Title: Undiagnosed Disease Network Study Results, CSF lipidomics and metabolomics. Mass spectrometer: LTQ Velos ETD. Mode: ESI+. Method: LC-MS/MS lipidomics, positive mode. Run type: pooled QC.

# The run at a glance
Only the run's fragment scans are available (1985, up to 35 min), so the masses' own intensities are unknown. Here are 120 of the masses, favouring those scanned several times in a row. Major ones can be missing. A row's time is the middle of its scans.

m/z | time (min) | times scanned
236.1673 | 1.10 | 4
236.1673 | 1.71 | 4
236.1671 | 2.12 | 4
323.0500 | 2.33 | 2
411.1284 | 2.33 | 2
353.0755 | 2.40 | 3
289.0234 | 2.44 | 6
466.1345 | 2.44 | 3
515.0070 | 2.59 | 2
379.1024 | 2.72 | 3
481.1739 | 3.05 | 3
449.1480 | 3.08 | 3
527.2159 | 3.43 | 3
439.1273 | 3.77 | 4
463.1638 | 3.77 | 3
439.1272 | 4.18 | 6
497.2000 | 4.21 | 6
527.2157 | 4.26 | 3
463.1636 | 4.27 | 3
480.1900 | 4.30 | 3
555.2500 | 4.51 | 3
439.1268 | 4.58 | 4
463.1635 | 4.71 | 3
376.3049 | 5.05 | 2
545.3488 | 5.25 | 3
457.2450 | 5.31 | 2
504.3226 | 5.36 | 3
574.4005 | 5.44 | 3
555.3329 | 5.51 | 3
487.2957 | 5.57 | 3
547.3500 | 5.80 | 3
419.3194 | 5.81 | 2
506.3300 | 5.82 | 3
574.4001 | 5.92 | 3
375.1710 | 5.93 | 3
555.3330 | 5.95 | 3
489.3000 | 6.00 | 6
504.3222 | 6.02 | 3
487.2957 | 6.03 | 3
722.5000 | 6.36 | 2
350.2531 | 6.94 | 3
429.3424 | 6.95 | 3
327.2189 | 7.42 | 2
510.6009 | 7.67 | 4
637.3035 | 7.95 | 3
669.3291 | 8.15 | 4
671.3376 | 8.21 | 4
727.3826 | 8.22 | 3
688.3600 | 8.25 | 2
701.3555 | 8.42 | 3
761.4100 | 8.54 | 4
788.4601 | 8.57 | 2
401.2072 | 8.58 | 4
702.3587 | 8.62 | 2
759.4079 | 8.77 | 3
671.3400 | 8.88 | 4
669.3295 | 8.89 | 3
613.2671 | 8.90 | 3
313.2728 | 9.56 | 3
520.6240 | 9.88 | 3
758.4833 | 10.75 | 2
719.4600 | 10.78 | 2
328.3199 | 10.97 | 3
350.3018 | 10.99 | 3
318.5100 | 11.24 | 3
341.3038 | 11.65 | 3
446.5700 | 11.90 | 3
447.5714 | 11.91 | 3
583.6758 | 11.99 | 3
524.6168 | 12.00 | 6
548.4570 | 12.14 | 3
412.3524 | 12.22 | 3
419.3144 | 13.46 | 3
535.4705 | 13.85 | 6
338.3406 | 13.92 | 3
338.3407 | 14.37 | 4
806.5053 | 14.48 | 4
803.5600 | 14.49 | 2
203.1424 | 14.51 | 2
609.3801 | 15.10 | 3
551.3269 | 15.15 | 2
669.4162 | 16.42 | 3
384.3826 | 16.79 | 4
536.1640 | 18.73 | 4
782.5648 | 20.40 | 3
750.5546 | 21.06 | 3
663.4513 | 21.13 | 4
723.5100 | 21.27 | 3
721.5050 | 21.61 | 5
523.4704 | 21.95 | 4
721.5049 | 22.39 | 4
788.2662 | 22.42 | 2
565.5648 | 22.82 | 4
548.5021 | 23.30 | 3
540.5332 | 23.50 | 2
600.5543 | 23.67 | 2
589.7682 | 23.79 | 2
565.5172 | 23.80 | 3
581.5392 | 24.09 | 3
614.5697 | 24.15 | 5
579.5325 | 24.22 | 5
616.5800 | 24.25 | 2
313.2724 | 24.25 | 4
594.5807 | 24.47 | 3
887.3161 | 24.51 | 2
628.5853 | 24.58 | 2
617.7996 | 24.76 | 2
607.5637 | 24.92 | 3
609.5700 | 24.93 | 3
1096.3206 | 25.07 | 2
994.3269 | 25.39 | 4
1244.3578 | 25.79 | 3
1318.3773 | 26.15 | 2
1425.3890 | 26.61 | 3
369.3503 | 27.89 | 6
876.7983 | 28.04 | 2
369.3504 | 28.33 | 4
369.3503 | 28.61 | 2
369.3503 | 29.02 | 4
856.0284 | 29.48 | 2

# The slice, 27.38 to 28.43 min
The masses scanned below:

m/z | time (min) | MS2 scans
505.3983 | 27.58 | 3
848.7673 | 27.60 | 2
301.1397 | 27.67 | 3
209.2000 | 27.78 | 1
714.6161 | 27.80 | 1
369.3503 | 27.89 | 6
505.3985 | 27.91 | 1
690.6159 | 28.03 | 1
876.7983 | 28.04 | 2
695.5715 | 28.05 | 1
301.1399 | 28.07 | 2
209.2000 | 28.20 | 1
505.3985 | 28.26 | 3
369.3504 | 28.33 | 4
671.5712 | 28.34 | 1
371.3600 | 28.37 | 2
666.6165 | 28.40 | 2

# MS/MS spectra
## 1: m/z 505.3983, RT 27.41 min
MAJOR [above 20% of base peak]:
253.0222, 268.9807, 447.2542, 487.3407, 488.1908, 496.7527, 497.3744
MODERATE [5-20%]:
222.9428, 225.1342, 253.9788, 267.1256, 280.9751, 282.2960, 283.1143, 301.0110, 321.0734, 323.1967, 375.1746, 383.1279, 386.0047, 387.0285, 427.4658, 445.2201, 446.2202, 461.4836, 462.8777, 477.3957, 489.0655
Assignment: Best ion formula, uncertain: C30H53N2O4+. This scan alone may not settle the call. Some main peaks are unassigned, so the spectrum may be mixed.

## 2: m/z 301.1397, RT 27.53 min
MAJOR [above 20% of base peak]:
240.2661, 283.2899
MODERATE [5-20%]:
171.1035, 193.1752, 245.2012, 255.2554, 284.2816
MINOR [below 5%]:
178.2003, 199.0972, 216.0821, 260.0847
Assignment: Ion formula C16H22NaO4+; adduct and structure open. Another ion of the same compound would help confirm this.

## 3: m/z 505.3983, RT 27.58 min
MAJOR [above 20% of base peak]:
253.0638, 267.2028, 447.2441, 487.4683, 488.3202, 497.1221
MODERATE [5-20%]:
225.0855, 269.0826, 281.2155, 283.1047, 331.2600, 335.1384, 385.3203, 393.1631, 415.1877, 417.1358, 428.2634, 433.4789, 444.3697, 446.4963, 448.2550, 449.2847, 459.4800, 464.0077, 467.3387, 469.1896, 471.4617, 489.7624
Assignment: Best ion formula, uncertain: C30H53N2O4+. This scan alone may not settle the call.

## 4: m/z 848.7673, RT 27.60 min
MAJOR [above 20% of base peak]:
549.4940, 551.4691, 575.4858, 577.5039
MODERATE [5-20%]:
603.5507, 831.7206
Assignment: Ion formula C53H102NO6+; adduct and structure open. Likely class: Glycerolipids.
Peaks: 551.4691 C34H63O5+; 603.5507 C36H75O6+

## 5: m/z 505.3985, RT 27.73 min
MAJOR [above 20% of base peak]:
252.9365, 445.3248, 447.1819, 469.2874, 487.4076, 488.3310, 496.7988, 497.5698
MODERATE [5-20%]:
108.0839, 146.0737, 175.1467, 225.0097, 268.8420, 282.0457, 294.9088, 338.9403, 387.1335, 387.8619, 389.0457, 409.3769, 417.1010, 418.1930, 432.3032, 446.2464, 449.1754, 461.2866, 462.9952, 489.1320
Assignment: Best ion formula, uncertain: C30H53N2O4+. This scan alone may not settle the call. Some main peaks are unassigned, so the spectrum may be mixed.

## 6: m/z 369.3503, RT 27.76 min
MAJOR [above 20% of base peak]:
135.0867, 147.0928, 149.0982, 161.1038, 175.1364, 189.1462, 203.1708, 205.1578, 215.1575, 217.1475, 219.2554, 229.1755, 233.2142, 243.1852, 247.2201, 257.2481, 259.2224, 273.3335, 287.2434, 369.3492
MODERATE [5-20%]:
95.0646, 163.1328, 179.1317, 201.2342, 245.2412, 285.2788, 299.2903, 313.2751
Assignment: Ion formula C27H45+; adduct and structure open. This scan alone may not settle the call. Some main peaks are unassigned, so the spectrum may be mixed.

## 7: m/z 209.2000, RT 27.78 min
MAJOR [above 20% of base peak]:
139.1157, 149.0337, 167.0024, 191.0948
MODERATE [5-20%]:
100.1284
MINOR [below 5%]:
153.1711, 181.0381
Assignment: Ion formula C13H25N2+; adduct and structure open. This scan alone may not settle the call. Some main peaks are unassigned, so the spectrum may be mixed.

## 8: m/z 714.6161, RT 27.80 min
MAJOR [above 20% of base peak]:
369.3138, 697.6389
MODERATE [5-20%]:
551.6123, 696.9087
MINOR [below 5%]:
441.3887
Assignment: Tentatively the lipid CE 22:6 (C49H76O2, [M+NH4]+). This scan alone may not settle the call.
Peaks: 369.3138 C26H41O+

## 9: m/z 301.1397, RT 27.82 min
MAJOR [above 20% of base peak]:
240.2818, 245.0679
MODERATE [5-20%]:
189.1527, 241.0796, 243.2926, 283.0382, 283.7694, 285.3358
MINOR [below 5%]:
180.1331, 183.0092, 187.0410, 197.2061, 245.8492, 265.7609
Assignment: Best ion formula, uncertain: C16H22NaO4+. This scan alone may not settle the call.

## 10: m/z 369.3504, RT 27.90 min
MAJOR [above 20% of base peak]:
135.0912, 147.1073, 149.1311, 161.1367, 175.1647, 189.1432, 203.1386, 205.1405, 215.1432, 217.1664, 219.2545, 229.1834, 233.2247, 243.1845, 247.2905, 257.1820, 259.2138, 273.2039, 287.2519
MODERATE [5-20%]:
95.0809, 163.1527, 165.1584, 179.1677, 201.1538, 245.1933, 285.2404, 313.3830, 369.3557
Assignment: Ion formula C27H45+; adduct and structure open. This scan alone may not settle the call. Some main peaks are unassigned, so the spectrum may be mixed.

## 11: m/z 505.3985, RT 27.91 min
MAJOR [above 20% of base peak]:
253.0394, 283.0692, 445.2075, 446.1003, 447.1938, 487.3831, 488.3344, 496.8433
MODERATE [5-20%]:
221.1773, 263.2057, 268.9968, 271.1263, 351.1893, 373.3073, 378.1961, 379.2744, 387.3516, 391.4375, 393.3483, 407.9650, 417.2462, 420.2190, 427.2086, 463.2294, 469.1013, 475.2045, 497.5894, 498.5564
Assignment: Best ion formula, uncertain: C30H53N2O4+. This scan alone may not settle the call.

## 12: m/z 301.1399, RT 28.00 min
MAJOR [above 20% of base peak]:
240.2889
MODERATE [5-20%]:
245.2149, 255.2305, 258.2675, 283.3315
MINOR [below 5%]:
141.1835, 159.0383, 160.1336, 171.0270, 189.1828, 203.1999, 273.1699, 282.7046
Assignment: Best ion formula, uncertain: C16H22NaO4+. This scan alone may not settle the call.

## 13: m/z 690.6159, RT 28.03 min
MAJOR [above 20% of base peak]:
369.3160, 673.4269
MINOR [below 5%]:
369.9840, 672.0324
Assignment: Best ion formula, uncertain: C47H80NO2+. This scan alone may not settle the call.
Peaks: 369.3160 C26H41O+

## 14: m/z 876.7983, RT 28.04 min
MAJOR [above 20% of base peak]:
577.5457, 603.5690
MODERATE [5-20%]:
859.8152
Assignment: Best ion formula, uncertain: C55H106NO6+. This scan alone may not settle the call.
Peaks: 603.5690 C40H75O3+

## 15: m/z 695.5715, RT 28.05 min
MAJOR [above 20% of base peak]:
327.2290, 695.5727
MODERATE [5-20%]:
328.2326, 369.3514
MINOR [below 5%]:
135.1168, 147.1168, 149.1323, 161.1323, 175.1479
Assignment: Likely the lipid CE 20:4 (C47H76O2, [M+Na]+).
Peaks: 147.1168 C11H15+; 161.1323 C12H17+; 695.5727 C47H76NaO2+ (precursor)

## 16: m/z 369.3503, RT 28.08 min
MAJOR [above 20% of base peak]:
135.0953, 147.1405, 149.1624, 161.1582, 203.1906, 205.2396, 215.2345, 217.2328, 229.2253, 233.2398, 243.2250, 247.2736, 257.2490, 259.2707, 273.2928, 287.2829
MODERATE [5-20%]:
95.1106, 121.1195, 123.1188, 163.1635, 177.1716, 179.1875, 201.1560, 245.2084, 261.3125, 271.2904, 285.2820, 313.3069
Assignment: Ion formula C27H45+; adduct and structure open. This scan alone may not settle the call. Some main peaks are unassigned, so the spectrum may be mixed.

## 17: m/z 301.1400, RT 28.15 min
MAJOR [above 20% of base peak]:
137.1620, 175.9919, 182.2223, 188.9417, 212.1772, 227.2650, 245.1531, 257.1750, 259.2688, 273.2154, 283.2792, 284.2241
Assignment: Ion formula C16H22NaO4+; adduct and structure open. Another ion of the same compound would help confirm this.

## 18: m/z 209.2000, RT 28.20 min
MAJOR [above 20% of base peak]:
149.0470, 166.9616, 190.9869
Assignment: Ion formula C13H25N2+; adduct and structure open. This scan alone may not settle the call. Some main peaks are unassigned, so the spectrum may be mixed.

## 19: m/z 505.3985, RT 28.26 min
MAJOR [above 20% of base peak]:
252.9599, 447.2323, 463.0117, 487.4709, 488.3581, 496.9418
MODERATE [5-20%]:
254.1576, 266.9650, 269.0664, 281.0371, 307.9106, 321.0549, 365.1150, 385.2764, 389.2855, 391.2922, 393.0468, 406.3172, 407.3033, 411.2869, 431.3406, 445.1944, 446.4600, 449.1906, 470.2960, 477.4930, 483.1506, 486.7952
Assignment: Best ion formula, uncertain: C30H53N2O4+. This scan alone may not settle the call. Some main peaks are unassigned, so the spectrum may be mixed.

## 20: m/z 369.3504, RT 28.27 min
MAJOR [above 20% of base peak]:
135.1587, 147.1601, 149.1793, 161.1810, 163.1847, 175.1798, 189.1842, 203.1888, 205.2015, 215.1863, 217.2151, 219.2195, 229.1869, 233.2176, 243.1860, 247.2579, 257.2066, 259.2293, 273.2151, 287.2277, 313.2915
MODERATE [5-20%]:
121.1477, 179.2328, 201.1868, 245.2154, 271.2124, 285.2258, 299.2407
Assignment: Best ion formula, uncertain: C27H45+. This scan alone may not settle the call. Some main peaks are unassigned, so the spectrum may be mixed.

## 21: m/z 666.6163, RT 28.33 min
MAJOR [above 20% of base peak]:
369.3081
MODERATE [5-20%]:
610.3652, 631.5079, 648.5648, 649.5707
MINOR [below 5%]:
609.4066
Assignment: Best ion formula, uncertain: C45H80NO2+. This scan alone may not settle the call. Some main peaks are unassigned, so the spectrum may be mixed.

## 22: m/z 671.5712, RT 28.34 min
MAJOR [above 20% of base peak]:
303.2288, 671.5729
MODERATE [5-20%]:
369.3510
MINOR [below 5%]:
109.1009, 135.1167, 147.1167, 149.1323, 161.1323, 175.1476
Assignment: Level 3: C45H76O2 | [M+Na]+ | CE 18:2 or isomer. Double-bond position and branching are not determined.
Peaks: 161.1323 C12H17+; 303.2288 C18H32NaO2+; 671.5729 C45H76NaO2+ (precursor)

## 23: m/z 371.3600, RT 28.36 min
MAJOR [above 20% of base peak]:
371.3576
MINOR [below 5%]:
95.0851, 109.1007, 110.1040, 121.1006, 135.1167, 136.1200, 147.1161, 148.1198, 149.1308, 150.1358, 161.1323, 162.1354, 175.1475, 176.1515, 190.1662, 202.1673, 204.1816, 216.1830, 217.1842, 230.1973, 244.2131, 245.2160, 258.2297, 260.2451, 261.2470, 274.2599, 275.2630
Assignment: Small ions: 161.1323 C12H17+, 135.1167 C10H15+, 109.1007 C8H13+, 95.0851 C7H11+.

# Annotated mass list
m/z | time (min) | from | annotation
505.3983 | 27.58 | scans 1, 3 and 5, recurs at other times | tentatively C30H53N2O4+ (the spectrum may be mixed) (perhaps background, or a peak's tail)
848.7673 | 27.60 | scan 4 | C53H102NO6+
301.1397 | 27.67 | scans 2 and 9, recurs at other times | probably C16H22NaO4+ (perhaps background, or a peak's tail)
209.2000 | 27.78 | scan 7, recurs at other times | probably C13H25N2+ (the spectrum may be mixed) (perhaps background, or a peak's tail)
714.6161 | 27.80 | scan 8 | tentatively CE 22:6, C49H76O2 [M+NH4]+
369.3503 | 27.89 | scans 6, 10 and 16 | probably C27H45+ (the spectrum may be mixed)
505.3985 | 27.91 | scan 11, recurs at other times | tentatively C30H53N2O4+ (perhaps background, or a peak's tail)
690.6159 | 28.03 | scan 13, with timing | probably [M+NH4]+ of the molecule that gives 695.5715 (likely CE 20:4)
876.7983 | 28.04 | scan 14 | tentatively C55H106NO6+
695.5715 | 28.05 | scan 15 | likely CE 20:4, C47H76O2 [M+Na]+
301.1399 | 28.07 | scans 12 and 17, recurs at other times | tentatively C16H22NaO4+ (perhaps background, or a peak's tail)
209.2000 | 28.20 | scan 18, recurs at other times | probably C13H25N2+ (the spectrum may be mixed) (perhaps background, or a peak's tail)
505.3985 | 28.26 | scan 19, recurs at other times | tentatively C30H53N2O4+ (the spectrum may be mixed) (perhaps background, or a peak's tail)
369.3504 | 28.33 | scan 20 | tentatively C27H45+ (the spectrum may be mixed)
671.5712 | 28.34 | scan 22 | tentatively CE 18:2 or an isomer, C45H76O2 [M+Na]+
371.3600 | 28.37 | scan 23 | unknown
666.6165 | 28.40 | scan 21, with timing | probably [M+NH4]+ of the molecule that gives 671.5712 (tentatively CE 18:2 or an isomer)

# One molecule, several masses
- At 28.05 min, 2 masses probably come from one molecule, likely CE 20:4 (C47H76O2): 695.5715 [M+Na]+ and 690.6159 [M+NH4]+.
- At 28.34 min, 2 masses probably come from one molecule, tentatively CE 18:2 or an isomer (C45H76O2): 671.5712 [M+Na]+ and 666.6165 [M+NH4]+.